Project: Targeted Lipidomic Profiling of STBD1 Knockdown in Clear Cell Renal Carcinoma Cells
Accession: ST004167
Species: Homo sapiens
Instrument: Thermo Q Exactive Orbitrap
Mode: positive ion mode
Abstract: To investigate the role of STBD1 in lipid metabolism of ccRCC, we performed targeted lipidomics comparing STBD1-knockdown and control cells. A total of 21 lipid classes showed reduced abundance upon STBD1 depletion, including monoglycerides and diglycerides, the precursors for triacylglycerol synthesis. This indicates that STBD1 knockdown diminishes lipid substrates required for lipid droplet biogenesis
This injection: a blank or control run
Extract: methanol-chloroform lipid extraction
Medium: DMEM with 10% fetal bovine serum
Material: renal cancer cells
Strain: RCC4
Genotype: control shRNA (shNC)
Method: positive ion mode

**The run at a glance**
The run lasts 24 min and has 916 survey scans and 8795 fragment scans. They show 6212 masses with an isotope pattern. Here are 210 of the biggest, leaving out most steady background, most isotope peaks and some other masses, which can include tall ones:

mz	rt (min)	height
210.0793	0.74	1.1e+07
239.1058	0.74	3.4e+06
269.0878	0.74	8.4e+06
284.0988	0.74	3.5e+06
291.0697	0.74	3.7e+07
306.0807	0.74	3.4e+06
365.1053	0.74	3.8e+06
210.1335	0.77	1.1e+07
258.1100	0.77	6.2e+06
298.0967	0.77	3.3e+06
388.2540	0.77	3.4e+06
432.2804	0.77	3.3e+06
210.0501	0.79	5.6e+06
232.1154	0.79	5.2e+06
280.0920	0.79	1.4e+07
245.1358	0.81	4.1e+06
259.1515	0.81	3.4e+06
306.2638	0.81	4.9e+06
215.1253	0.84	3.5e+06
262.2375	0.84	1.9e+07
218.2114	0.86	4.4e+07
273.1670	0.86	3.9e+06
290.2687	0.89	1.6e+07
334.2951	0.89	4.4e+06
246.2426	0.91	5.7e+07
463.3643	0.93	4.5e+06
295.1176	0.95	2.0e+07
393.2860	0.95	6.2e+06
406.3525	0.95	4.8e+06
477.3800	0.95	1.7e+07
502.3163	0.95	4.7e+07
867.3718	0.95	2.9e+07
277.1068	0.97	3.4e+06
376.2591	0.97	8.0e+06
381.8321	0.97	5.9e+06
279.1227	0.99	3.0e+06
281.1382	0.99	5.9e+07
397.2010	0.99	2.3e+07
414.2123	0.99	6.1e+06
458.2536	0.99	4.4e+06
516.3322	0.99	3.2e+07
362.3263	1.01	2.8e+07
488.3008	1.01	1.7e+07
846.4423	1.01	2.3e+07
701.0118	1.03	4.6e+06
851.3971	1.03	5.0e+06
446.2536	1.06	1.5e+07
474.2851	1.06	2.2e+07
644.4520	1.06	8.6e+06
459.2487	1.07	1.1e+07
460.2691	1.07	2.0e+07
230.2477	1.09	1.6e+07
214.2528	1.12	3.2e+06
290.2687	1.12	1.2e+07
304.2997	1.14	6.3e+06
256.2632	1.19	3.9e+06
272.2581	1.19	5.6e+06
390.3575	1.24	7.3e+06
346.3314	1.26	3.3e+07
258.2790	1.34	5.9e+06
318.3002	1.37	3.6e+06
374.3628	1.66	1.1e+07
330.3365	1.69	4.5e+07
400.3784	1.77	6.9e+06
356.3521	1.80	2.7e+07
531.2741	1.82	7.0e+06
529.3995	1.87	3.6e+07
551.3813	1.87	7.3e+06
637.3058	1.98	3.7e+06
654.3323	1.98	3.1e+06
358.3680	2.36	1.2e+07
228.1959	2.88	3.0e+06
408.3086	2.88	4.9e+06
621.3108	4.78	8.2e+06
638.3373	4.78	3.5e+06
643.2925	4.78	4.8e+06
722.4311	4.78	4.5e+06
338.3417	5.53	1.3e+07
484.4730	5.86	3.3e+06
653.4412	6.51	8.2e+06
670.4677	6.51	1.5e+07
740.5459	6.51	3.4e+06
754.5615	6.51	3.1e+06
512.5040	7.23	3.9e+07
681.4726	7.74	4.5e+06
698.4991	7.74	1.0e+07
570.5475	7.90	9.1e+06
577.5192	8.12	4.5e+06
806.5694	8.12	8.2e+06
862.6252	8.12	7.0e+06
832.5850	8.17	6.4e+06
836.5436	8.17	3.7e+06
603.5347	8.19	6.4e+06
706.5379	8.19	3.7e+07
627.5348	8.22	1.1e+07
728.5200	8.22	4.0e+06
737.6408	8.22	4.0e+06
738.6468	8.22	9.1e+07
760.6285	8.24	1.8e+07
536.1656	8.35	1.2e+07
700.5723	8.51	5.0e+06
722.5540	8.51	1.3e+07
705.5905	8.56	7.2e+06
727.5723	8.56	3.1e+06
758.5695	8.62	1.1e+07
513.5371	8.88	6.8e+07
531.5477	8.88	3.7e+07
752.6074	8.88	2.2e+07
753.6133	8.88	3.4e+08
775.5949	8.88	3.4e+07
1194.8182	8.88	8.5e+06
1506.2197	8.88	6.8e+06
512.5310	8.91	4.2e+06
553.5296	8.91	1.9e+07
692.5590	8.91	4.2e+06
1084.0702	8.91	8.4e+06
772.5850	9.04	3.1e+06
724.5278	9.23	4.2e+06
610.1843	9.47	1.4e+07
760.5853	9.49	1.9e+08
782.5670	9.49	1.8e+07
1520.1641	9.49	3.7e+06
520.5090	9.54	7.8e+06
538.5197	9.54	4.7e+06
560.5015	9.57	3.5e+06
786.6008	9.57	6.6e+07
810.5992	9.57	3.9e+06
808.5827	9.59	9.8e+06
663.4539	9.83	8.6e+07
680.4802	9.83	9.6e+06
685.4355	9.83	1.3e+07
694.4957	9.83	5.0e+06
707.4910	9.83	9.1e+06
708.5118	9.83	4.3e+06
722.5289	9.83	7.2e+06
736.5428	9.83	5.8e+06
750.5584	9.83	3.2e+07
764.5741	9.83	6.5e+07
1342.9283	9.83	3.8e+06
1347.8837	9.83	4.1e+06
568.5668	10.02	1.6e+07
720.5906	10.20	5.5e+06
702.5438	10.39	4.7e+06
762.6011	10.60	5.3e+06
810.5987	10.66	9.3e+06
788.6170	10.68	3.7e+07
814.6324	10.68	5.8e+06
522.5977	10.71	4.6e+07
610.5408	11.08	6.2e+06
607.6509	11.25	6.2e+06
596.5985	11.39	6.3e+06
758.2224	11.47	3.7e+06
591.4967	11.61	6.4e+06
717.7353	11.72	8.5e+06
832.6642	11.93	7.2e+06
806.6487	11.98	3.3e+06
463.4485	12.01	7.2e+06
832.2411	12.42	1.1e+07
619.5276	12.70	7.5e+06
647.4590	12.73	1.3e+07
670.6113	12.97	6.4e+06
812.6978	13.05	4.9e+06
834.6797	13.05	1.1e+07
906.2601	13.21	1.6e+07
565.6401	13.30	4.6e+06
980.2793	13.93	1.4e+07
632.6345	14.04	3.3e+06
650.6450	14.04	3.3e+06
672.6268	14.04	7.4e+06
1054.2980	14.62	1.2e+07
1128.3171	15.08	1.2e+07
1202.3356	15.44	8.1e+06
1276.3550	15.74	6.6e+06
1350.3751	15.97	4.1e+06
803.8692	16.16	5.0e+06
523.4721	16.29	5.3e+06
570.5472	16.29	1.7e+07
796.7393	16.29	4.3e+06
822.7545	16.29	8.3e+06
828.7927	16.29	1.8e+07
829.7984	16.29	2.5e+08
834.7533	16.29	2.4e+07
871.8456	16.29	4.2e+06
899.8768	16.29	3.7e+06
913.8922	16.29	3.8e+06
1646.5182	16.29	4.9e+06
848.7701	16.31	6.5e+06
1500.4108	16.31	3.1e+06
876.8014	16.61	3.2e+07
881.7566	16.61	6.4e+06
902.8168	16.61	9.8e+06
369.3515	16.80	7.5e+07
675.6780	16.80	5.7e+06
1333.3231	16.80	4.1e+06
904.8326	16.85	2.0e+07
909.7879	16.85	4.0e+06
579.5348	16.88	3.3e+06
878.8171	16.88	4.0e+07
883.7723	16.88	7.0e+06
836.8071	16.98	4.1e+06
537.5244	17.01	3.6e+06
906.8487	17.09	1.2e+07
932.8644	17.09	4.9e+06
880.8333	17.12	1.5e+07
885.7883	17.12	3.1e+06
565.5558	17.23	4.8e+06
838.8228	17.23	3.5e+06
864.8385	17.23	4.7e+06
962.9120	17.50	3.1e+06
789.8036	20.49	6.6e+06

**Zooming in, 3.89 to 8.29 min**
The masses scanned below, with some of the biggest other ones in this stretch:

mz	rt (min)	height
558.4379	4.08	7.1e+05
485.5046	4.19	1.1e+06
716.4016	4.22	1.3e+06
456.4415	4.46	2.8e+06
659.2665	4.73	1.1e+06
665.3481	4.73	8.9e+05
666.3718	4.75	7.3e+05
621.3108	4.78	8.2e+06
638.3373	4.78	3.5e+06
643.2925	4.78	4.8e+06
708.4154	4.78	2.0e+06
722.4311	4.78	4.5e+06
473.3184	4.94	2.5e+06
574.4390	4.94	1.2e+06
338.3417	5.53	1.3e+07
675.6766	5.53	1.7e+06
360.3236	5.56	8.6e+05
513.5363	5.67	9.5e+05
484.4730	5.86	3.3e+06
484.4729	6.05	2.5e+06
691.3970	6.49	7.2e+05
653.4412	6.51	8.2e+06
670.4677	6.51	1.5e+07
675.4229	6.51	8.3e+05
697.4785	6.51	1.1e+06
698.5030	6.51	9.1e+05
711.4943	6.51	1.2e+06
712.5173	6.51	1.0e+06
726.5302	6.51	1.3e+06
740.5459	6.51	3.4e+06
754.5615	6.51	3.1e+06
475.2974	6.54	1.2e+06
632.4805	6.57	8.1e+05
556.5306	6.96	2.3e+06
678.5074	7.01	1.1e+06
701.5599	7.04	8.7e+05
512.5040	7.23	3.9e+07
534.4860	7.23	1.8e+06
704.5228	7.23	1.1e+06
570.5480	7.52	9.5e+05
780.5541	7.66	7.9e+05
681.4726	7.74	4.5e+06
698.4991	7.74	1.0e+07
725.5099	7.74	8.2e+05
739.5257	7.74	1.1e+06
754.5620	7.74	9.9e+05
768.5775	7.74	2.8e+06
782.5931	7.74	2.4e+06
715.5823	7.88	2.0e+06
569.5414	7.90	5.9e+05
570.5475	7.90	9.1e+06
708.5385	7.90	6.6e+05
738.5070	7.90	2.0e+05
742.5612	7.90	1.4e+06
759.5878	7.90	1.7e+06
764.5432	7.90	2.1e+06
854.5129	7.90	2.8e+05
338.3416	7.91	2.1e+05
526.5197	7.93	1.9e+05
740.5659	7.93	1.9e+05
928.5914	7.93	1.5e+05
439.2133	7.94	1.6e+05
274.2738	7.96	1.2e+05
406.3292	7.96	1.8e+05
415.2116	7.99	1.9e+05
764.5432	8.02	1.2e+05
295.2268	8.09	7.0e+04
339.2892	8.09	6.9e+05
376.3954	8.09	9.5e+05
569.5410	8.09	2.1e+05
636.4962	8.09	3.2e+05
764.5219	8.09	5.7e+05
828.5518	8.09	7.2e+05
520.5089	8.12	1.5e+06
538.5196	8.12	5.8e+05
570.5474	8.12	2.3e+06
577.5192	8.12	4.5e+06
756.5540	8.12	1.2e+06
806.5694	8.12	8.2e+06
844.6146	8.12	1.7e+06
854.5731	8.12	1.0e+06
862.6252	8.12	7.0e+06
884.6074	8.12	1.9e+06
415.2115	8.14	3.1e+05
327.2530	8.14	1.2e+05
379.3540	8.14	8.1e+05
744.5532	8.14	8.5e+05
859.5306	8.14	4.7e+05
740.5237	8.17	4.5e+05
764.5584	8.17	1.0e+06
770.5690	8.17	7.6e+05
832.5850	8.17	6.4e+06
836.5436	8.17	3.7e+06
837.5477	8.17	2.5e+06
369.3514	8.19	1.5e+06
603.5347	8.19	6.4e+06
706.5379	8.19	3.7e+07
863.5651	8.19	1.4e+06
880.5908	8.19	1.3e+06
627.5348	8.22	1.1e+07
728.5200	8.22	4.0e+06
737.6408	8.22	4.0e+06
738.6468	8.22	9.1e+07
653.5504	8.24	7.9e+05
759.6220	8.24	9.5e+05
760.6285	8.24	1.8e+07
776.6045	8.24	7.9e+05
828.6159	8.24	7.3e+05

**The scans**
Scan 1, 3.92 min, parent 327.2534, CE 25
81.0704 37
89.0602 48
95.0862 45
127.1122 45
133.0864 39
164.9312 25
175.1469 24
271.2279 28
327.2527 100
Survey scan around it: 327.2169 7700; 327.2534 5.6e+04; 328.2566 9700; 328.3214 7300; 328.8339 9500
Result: Composition C19H35O4+; not identified further. Estimated probability 1.00.
Assigned peaks:
- m/z 81.0704 C6H9+
- m/z 95.0862 C7H11+
- m/z 127.1122 C8H15O+
- m/z 271.2279 C16H31O3+ (C3H4O lost)
- m/z 327.2527 C19H35O4+ precursor

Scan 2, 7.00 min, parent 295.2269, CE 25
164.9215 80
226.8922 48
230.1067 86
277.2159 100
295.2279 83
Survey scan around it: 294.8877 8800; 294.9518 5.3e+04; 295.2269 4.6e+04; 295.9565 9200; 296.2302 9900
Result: Composition C18H31O3+; not identified further. A better scan would help confirm this. The spectrum may be mixed.

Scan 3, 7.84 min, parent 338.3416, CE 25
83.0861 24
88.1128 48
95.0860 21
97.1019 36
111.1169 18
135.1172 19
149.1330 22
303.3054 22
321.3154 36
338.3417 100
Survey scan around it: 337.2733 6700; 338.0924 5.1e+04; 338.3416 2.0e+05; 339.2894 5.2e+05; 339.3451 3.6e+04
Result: C22H44NO+; most likely C22H43NO as [M+H]+. No structure assigned. Estimated probability 0.89. Likely class: Fatty Acyls.
Assigned peaks:
- m/z 83.0861 C6H11+
- m/z 88.1128 C5H14N+
- m/z 95.0860 C7H11+
- m/z 97.1019 C7H13+
- m/z 111.1169 C8H15+
- m/z 135.1172 C10H15+
- m/z 149.1330 C11H17+
- m/z 303.3054 C22H39+ (H2O + NH3 lost)
- m/z 338.3417 C22H44NO+ precursor

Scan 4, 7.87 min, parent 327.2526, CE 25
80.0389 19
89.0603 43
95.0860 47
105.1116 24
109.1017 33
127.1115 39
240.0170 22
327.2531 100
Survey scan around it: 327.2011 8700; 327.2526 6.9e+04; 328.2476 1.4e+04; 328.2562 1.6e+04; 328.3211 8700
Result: Composition C19H35O4+; not identified further. A better scan would help confirm this. Estimated probability 0.98.
Assigned peaks:
- m/z 95.0860 C7H11+
- m/z 109.1017 C8H13+
- m/z 127.1115 C8H15O+
- m/z 327.2531 C19H35O4+ precursor

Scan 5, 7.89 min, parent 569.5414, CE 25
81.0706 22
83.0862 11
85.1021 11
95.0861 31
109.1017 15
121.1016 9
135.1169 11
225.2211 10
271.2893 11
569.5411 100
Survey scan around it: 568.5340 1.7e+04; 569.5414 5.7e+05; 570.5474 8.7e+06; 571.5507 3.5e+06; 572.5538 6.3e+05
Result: Fragments with one fitting formula: 121.1016 C9H13+, 109.1017 C8H13+, 95.0861 C7H11+, 85.1021 C6H13+, 83.0862 C6H11+, 81.0706 C6H9+. No formula scored well. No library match.

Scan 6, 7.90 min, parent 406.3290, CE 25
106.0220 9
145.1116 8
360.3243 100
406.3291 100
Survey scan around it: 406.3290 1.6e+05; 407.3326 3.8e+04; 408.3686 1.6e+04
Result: Ion formula probably C23H45NNaO3+. A better scan would help confirm this. Estimated probability 0.86.
Candidates for C23H45NO3 [M+Na]+, with the chance of each:
- 0.09 Serinolamide A, CCCCCCCCCCCCCC=CCCC(=O)N(C)C(CO)COC
- 0.03 11-(dodecanoylamino)undecanoic acid, CCCCCCCCCCCC(=O)NCCCCCCCCCCC(=O)O
- 0.88 none of these
Assigned peaks:
- m/z 360.3243 C22H43NNaO+ (CH2O2 lost)
- m/z 406.3291 C23H45NNaO3+ precursor

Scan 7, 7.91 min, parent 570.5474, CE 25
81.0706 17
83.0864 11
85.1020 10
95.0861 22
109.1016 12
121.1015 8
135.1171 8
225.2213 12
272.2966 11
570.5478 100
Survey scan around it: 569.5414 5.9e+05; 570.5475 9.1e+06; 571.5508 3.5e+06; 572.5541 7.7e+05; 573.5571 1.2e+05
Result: Ranked ion formulas (unconfirmed): C35H72NO4+ 0.59. Under C35H72NO4+: assigned ions: 272.2966 C17H38NO+, 135.1171 C10H15+, 121.1015 C9H13+, 109.1016 C8H13+, 95.0861 C7H11+, 85.1020 C6H13+, 83.0864 C6H11+, 81.0706 C6H9+. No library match.

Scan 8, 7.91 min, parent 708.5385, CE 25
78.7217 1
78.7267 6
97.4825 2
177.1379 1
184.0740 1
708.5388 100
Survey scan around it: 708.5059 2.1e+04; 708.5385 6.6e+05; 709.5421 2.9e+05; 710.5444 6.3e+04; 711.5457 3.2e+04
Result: Composition C39H75NNaO8+; not identified further. This ion alone may not settle the call.

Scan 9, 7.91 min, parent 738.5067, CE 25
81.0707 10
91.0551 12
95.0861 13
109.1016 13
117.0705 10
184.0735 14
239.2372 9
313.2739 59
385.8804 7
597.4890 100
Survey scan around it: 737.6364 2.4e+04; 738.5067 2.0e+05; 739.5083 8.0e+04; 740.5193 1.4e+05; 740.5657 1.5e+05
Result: Composition C41H73NO8P+; not identified further.

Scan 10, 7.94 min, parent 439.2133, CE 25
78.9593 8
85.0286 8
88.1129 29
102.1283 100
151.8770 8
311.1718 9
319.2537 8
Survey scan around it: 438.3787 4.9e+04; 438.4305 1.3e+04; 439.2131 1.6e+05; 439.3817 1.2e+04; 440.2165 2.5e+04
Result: Fragments with one fitting formula: 102.1283 C6H16N+, 88.1129 C5H14N+, 85.0286 C4H5O2+. No formula scored well. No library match.

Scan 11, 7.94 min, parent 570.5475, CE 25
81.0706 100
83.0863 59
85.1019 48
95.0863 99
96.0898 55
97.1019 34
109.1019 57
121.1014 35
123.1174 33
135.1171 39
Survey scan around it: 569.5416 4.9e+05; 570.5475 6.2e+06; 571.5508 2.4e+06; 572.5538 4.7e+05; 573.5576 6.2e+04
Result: Fragments with one fitting formula: 135.1171 C10H15+, 123.1174 C9H15+, 121.1014 C9H13+, 109.1019 C8H13+, 97.1019 C7H13+, 95.0863 C7H11+, 85.1019 C6H13+, 83.0863 C6H11+, 81.0706 C6H9+. Ranked ion formulas (unconfirmed): C35H72NO4+ 0.49. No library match.

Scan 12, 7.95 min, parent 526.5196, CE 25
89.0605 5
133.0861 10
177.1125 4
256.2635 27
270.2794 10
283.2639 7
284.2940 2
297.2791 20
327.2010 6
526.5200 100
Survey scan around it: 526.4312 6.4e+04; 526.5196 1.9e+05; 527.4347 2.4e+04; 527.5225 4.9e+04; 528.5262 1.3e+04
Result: Ion formula probably C33H68NO3+.

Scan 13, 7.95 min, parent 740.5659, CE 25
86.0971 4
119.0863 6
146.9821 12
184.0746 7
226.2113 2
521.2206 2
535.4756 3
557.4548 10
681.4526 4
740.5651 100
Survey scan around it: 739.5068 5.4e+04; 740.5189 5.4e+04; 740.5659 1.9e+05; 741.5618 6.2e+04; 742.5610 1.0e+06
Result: Fragments with one fitting formula: 119.0863 C9H11+, 86.0971 C5H12N+. No formula scored well. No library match.

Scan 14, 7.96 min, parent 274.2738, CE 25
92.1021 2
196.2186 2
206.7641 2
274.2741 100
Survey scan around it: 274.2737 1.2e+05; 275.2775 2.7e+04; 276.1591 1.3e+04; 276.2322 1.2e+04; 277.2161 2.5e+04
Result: Ion formula probably C16H36NO2+.

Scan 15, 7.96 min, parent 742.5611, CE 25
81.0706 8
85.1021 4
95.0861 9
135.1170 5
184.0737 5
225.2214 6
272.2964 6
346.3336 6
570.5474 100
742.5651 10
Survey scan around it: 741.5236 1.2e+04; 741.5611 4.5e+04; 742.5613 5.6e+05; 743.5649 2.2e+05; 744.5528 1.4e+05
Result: Fragments with one fitting formula: 95.0861 C7H11+, 81.0706 C6H9+. No formula scored well. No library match.

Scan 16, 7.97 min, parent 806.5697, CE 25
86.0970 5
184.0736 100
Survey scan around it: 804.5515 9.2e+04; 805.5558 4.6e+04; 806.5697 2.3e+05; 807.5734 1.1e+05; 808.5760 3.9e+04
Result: [M+H]+ of PC 38:6, C46H80NO8P. Estimated probability 0.97.
Assigned peaks:
- m/z 86.0970 C5H12N+
- m/z 184.0736 C5H15NO4P+

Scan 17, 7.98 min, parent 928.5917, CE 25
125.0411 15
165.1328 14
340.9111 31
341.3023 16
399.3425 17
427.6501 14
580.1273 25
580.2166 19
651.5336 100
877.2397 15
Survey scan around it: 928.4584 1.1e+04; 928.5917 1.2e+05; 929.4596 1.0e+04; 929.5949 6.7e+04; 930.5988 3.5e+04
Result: Likely the lipid PI 40:6 (C49H83O13P, [M+NH4]+).

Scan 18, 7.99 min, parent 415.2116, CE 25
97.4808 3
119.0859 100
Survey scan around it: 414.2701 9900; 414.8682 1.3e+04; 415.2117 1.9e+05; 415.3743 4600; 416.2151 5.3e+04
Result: Ion formula probably C24H31O6+. Estimated probability 0.64.
Assigned peaks:
- m/z 119.0859 C9H11+

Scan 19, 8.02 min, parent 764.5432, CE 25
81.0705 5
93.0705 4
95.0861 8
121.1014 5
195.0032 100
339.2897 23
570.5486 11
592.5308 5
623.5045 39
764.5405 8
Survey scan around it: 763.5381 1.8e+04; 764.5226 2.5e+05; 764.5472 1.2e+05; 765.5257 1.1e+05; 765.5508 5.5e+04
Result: Ion formula probably C40H79NO10P+. This spectrum alone may not be enough to confirm it. Some main peaks are unassigned, so the spectrum may be mixed. The spectrum may be mixed.

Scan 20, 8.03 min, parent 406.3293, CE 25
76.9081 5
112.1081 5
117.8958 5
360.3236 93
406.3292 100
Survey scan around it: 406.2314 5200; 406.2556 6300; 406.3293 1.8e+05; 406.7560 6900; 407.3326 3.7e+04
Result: Ion formula probably C23H45NNaO3+. A better scan would help confirm this.

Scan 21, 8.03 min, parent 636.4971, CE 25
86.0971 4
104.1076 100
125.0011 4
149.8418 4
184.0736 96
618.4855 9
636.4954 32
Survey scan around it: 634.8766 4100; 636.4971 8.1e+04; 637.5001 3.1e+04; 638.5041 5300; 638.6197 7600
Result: Tentatively the lipid LPC 26:0 (C34H70NO7P, [M+H]+). Estimated probability 0.57.
Assigned peaks:
- m/z 86.0971 C5H12N+
- m/z 104.1076 C5H14NO+
- m/z 125.0011 C2H6O4P+
- m/z 184.0736 C5H15NO4P+
- m/z 636.4954 C34H71NO7P+ precursor

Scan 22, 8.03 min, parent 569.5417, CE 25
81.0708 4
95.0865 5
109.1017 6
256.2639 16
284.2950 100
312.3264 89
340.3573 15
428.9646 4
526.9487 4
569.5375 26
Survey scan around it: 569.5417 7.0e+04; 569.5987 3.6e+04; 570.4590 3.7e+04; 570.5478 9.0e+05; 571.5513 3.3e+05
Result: Fragments with one fitting formula: 109.1017 C8H13+, 95.0865 C7H11+. No formula scored well. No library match.

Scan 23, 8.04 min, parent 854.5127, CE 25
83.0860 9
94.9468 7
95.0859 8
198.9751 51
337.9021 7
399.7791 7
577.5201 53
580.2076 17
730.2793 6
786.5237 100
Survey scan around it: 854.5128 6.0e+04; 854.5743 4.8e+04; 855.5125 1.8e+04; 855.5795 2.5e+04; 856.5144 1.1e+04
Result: Fragments with one fitting formula: 95.0859 C7H11+, 83.0860 C6H11+. No formula scored well. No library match.

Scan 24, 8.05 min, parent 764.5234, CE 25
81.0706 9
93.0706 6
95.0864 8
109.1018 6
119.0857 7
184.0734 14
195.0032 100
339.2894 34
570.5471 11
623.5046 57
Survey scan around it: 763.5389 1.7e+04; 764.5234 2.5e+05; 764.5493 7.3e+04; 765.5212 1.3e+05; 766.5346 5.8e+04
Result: Composition C43H75NO8P+; not identified further. A better scan would help confirm this.

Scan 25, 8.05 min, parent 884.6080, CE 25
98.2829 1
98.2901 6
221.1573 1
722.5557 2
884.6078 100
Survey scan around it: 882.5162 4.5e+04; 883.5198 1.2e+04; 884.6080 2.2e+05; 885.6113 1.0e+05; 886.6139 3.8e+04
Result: Ion formula probably C46H87NNaO13+.

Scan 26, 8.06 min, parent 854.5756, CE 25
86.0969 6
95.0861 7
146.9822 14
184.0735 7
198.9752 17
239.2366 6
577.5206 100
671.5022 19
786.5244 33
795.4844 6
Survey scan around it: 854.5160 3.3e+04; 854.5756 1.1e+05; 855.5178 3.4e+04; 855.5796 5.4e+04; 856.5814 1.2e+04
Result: Likely the lipid PI 34:1 (C43H81O13P, [M+NH4]+). This ion alone may not settle the call. Estimated probability 0.83.
Assigned peaks:
- m/z 95.0861 C7H11+
- m/z 184.0735 C5H15NO4P+
- m/z 577.5206 C37H69O4+
- m/z 671.5022 C38H72O7P+ (C5H13NO6 lost)

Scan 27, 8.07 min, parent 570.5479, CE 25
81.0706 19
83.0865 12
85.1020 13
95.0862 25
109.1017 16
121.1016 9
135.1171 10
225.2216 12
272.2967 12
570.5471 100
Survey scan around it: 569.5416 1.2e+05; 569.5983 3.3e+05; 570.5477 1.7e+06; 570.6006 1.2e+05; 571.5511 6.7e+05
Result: Ranked ion formulas (unconfirmed): C35H72NO4+ 0.50. Under C35H72NO4+: fragment formulas: 272.2967 C17H38NO+, 225.2216 C15H29O+, 135.1171 C10H15+, 121.1016 C9H13+, 109.1017 C8H13+, 95.0862 C7H11+, 85.1020 C6H13+, 83.0865 C6H11+, 81.0706 C6H9+. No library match.

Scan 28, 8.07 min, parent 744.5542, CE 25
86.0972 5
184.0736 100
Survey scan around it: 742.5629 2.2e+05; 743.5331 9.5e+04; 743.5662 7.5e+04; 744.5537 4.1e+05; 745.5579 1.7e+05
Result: C41H79NO8P+; most likely C41H78NO8P as [M+H]+. No structure assigned. Estimated probability 1.00. Likely class: Glycerophospholipids.
Assigned peaks:
- m/z 86.0972 C5H12N+
- m/z 184.0736 C5H15NO4P+

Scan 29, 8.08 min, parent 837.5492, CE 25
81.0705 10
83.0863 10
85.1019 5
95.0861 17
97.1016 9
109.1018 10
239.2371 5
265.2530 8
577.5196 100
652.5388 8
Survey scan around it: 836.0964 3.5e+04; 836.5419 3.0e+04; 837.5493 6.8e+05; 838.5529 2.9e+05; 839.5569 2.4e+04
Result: Composition C43H82O13P+; not identified further.

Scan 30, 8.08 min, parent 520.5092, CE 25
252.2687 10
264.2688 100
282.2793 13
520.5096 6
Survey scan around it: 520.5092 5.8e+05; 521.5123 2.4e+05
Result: Composition C34H66NO2+; not identified further.

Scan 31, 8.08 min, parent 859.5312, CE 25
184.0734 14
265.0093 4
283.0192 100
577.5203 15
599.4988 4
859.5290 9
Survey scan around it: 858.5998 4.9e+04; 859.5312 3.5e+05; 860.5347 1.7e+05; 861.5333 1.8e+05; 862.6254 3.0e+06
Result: Appears at about the same time as scan 26, and the two masses fit one molecule, C43H81O13P, as [M+NH4]+ there and [M+Na]+ here. So this ion is probably C43H81NaO13P+.

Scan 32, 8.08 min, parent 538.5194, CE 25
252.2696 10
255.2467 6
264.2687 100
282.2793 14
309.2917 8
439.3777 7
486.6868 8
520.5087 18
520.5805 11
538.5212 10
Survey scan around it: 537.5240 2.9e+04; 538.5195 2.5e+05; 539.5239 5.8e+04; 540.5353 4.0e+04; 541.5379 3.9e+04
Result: Cer 18:1;O2/16:0, C34H67NO3, [M+H]+; ceramide by its class-specific fragments.
Assigned peaks:
- m/z 252.2696 C17H34N+
- m/z 538.5212 C34H68NO3+ precursor

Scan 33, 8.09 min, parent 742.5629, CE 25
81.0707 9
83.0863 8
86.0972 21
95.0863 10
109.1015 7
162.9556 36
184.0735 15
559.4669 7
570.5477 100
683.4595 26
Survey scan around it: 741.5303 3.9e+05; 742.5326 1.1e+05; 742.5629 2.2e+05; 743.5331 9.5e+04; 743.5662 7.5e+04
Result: Fragments with one fitting formula: 109.1015 C8H13+, 95.0863 C7H11+, 86.0972 C5H12N+, 83.0863 C6H11+, 81.0707 C6H9+. No formula scored well. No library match.

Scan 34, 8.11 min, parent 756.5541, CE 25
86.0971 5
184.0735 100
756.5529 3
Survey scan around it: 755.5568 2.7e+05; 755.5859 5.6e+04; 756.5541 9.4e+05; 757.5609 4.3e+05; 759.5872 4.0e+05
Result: C42H79NO8P+; most likely C42H78NO8P as [M+H]+. No structure assigned. Estimated probability 0.95. Likely class: Glycerophospholipids.
Assigned peaks:
- m/z 86.0971 C5H12N+
- m/z 184.0735 C5H15NO4P+
- m/z 756.5529 C42H79NO8P+ precursor

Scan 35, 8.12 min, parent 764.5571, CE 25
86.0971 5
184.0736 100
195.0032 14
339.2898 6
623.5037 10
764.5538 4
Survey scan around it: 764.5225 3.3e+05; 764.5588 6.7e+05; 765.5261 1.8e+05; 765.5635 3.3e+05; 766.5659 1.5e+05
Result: Level 3: PC O-36:6 | C44H78NO7P | [M+H]+.
Assigned peaks:
- m/z 86.0971 C5H12N+
- m/z 184.0736 C5H15NO4P+
- m/z 623.5037 C34H72O7P+ (C10H7N lost)
- m/z 764.5538 C44H79NO7P+ precursor

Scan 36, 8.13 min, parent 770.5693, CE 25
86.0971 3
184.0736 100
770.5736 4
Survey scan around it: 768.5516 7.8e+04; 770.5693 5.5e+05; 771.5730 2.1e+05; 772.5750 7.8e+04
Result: Composition C43H81NO8P+; not identified further. Estimated probability 0.99. Likely class: Glycerophospholipids.
Assigned peaks:
- m/z 184.0736 C5H15NO4P+
- m/z 770.5736 C43H81NO8P+ precursor

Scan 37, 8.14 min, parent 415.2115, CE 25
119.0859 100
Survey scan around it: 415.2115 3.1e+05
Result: Ion formula probably C24H31O6+. Estimated probability 0.82.
Assigned peaks:
- m/z 119.0859 C9H11+

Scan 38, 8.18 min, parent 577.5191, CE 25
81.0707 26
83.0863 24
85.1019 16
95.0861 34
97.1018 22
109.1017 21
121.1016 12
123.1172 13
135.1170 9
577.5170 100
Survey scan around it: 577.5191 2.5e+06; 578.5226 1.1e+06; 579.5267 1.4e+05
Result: [M+H-H2O]+ of DG 34:1, C37H70O5; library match, given at the level the spectrum supports. Compound class: diacylglycerol.
Assigned peaks:
- m/z 81.0707 C6H9+
- m/z 83.0863 C6H11+
- m/z 85.1019 C6H13+
- m/z 95.0861 C7H11+
- m/z 97.1018 C7H13+
- m/z 109.1017 C8H13+
- m/z 121.1016 C9H13+
- m/z 123.1172 C9H15+
- m/z 135.1170 C10H15+
- m/z 577.5170 C37H69O4+ precursor

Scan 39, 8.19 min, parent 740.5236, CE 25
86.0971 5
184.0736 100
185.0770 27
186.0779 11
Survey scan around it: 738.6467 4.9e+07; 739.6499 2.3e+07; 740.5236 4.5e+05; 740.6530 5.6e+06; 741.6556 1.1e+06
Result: C41H75NO8P+; most likely C41H74NO8P as [M+H]+. No structure assigned. Estimated probability 0.93. Likely class: Glycerophospholipids.
Assigned peaks:
- m/z 86.0971 C5H12N+
- m/z 184.0736 C5H15NO4P+

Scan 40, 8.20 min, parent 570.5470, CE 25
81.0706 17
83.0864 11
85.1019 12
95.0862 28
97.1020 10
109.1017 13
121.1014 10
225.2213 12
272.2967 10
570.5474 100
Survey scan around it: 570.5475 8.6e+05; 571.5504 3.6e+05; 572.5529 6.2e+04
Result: Fragments with one fitting formula: 121.1014 C9H13+, 109.1017 C8H13+, 97.1020 C7H13+, 95.0862 C7H11+, 85.1019 C6H13+, 83.0864 C6H11+, 81.0706 C6H9+. No formula scored well. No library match.

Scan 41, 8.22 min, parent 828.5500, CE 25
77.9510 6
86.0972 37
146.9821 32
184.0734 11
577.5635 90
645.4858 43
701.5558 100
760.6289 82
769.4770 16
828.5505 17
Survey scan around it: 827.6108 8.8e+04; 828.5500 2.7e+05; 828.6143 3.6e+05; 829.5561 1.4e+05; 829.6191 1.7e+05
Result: This mass peaks at the same time as that of scan 16, and the two masses fit one molecule, C46H80NO8P, as [M+H]+ there and [M+Na]+ here. [M+Na]+ of PC 38:6, C46H80NO8P. This ion alone may not settle the call. Estimated probability 0.92.
Assigned peaks:
- m/z 86.0972 C5H12N+
- m/z 146.9821 C2H5NaO4P+
- m/z 645.4858 C34H71NaO7P+ (C12H9NO lost)
- m/z 701.5558 C43H76NO4P+•
- m/z 828.5505 C46H80NNaO8P+ precursor

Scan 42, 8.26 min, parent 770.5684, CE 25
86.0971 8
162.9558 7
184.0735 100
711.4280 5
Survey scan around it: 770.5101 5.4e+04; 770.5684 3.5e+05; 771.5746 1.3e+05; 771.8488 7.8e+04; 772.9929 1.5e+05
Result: Ion formula probably C43H81NO8P+. Estimated probability 0.81.
Assigned peaks:
- m/z 86.0971 C5H12N+
- m/z 184.0735 C5H15NO4P+

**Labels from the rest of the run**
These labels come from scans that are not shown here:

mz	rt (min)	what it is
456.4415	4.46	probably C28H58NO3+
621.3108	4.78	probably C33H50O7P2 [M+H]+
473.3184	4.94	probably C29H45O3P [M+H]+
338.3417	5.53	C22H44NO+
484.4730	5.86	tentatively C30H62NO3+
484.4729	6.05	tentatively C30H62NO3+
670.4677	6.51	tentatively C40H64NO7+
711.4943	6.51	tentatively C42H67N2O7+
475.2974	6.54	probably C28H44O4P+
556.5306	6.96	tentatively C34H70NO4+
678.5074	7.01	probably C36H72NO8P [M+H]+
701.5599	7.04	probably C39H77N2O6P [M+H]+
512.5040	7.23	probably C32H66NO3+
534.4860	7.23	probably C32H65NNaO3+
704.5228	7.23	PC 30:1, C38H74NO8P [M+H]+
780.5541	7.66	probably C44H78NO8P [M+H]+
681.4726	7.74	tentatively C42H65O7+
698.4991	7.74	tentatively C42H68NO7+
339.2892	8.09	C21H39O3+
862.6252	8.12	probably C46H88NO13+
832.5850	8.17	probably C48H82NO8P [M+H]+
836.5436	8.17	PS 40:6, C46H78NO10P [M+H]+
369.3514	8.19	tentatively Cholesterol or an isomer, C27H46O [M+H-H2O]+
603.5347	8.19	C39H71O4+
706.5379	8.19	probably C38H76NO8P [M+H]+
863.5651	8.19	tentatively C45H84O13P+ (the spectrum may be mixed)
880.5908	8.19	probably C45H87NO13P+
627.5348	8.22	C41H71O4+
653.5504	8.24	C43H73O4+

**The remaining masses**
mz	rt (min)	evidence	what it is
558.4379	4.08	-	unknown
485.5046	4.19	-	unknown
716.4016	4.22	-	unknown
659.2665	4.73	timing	probably [M+K]+ of the molecule that gives 621.3108 (C33H50O7P2)
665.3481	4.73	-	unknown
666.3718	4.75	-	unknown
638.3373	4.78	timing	probably [M+NH4]+ of the molecule that gives 621.3108 (C33H50O7P2)
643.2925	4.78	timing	probably [M+Na]+ of the molecule that gives 621.3108 (C33H50O7P2)
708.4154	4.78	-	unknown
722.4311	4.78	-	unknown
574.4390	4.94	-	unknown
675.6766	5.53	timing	probably [2M+H]+ of the molecule that gives 338.3417 (C22H43NO)
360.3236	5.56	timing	probably [M+Na]+ of the molecule that gives 338.3417 (C22H43NO)
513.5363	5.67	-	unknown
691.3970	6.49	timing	probably [M+K]+ of the molecule that gives 670.4677 (tentatively C40H60O7)
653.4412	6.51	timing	probably [M+H]+ of the molecule that gives 670.4677 (tentatively C40H60O7)
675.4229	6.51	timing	probably [M+Na]+ of the molecule that gives 670.4677 (tentatively C40H60O7)
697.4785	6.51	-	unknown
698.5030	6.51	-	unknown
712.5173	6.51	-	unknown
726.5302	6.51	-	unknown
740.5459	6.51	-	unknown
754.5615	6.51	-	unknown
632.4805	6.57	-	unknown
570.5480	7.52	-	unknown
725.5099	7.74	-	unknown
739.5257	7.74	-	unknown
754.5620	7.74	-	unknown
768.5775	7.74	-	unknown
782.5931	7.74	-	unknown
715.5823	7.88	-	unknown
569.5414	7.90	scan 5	unknown
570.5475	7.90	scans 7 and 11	unknown
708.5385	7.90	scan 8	probably C39H75NNaO8+
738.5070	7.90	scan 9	probably C41H73NO8P+
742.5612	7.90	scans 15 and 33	unknown
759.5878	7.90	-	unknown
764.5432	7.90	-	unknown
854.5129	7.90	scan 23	unknown
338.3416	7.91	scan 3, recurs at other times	probably C22H43NO [M+H]+ (perhaps background, or a peak's tail)
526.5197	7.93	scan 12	tentatively C33H68NO3+
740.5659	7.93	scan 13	unknown
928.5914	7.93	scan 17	likely PI 40:6, C49H83O13P [M+NH4]+
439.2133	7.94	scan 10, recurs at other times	unknown (perhaps background, or a peak's tail)
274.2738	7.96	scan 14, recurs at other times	tentatively C16H36NO2+ (perhaps background, or a peak's tail)
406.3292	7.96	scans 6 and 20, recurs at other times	tentatively C23H45NNaO3+ (perhaps background, or a peak's tail)
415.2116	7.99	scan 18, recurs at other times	tentatively C24H31O6+ (perhaps background, or a peak's tail)
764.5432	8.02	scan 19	tentatively C40H79NO10P+ (the spectrum may be mixed)
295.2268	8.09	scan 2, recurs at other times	probably C18H31O3+ (the spectrum may be mixed) (perhaps background, or a peak's tail)
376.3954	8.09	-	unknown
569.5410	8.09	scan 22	unknown
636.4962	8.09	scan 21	tentatively LPC 26:0, C34H70NO7P [M+H]+
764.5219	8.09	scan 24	probably C43H75NO8P+
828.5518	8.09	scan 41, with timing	probably [M+Na]+ of the molecule that gives 806.5694 (PC 38:6)
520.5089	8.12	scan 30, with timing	probably [M+H-H2O]+ of the molecule that gives 538.5196 (Cer 18:1;O2/16:0)
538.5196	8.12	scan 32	Cer 18:1;O2/16:0, C34H67NO3 [M+H]+
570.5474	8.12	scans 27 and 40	unknown
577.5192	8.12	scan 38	putatively DG 34:1, C37H70O5 [M+H-H2O]+
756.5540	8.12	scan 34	probably C42H78NO8P [M+H]+
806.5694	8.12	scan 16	PC 38:6, C46H80NO8P [M+H]+
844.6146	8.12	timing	probably [M+H-H2O]+ of the molecule that gives 862.6252 (C46H87NO13)
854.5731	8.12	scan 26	likely PI 34:1, C43H81O13P [M+NH4]+
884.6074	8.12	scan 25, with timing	probably [M+Na]+ of the molecule that gives 862.6252 (C46H87NO13)
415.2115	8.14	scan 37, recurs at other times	tentatively C24H31O6+ (perhaps background, or a peak's tail)
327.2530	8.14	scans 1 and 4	C19H35O4+
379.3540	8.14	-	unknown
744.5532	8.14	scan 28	probably C41H78NO8P [M+H]+
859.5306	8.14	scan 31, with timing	probably [M+Na]+ of the molecule that gives 854.5731 (likely PI 34:1)
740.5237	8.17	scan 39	probably C41H74NO8P [M+H]+
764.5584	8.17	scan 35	PC O-36:6, C44H78NO7P [M+H]+
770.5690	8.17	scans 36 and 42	C43H81NO8P+
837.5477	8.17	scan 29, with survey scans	probably an isotope peak of 836.5436, and not the ion that its scan alone suggests
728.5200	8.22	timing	probably [M+Na]+ of the molecule that gives 706.5379 (C38H76NO8P)
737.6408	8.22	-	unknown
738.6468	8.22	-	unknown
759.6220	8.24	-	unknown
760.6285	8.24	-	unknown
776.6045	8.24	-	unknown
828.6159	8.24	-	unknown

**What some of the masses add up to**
- At 4.78 min, 4 masses probably come from one molecule, C33H50O7P2: 621.3108 [M+H]+, 643.2925 [M+Na]+, 638.3373 [M+NH4]+ and 659.2665 [M+K]+.
- At 5.53 min, 3 masses probably come from one molecule, C22H43NO: 338.3417 [M+H]+, 360.3236 [M+Na]+ and 675.6766 [2M+H]+.
- At 6.51 min, 4 masses probably come from one molecule, C40H60O7: 670.4677 [M+NH4]+, 653.4412 [M+H]+, 675.4229 [M+Na]+ and 691.3970 [M+K]+.
- At 8.12 min, 2 masses probably come from one molecule, PC 38:6 (C46H80NO8P): 806.5694 [M+H]+ and 828.5518 [M+Na]+.
- At 8.12 min, 2 masses probably come from one molecule, likely PI 34:1 (C43H81O13P): 854.5731 [M+NH4]+ and 859.5306 [M+Na]+.
- At 8.12 min, 2 masses probably come from one molecule, Cer 18:1;O2/16:0 (C34H67NO3): 538.5196 [M+H]+ and 520.5089 [M+H-H2O]+.
- At 8.12 min, 3 masses probably come from one molecule, C46H87NO13: 862.6252 [M+H]+, 884.6074 [M+Na]+ and 844.6146 [M+H-H2O]+.
- At 8.19 min, 2 masses probably come from one molecule, C38H76NO8P: 706.5379 [M+H]+ and 728.5200 [M+Na]+.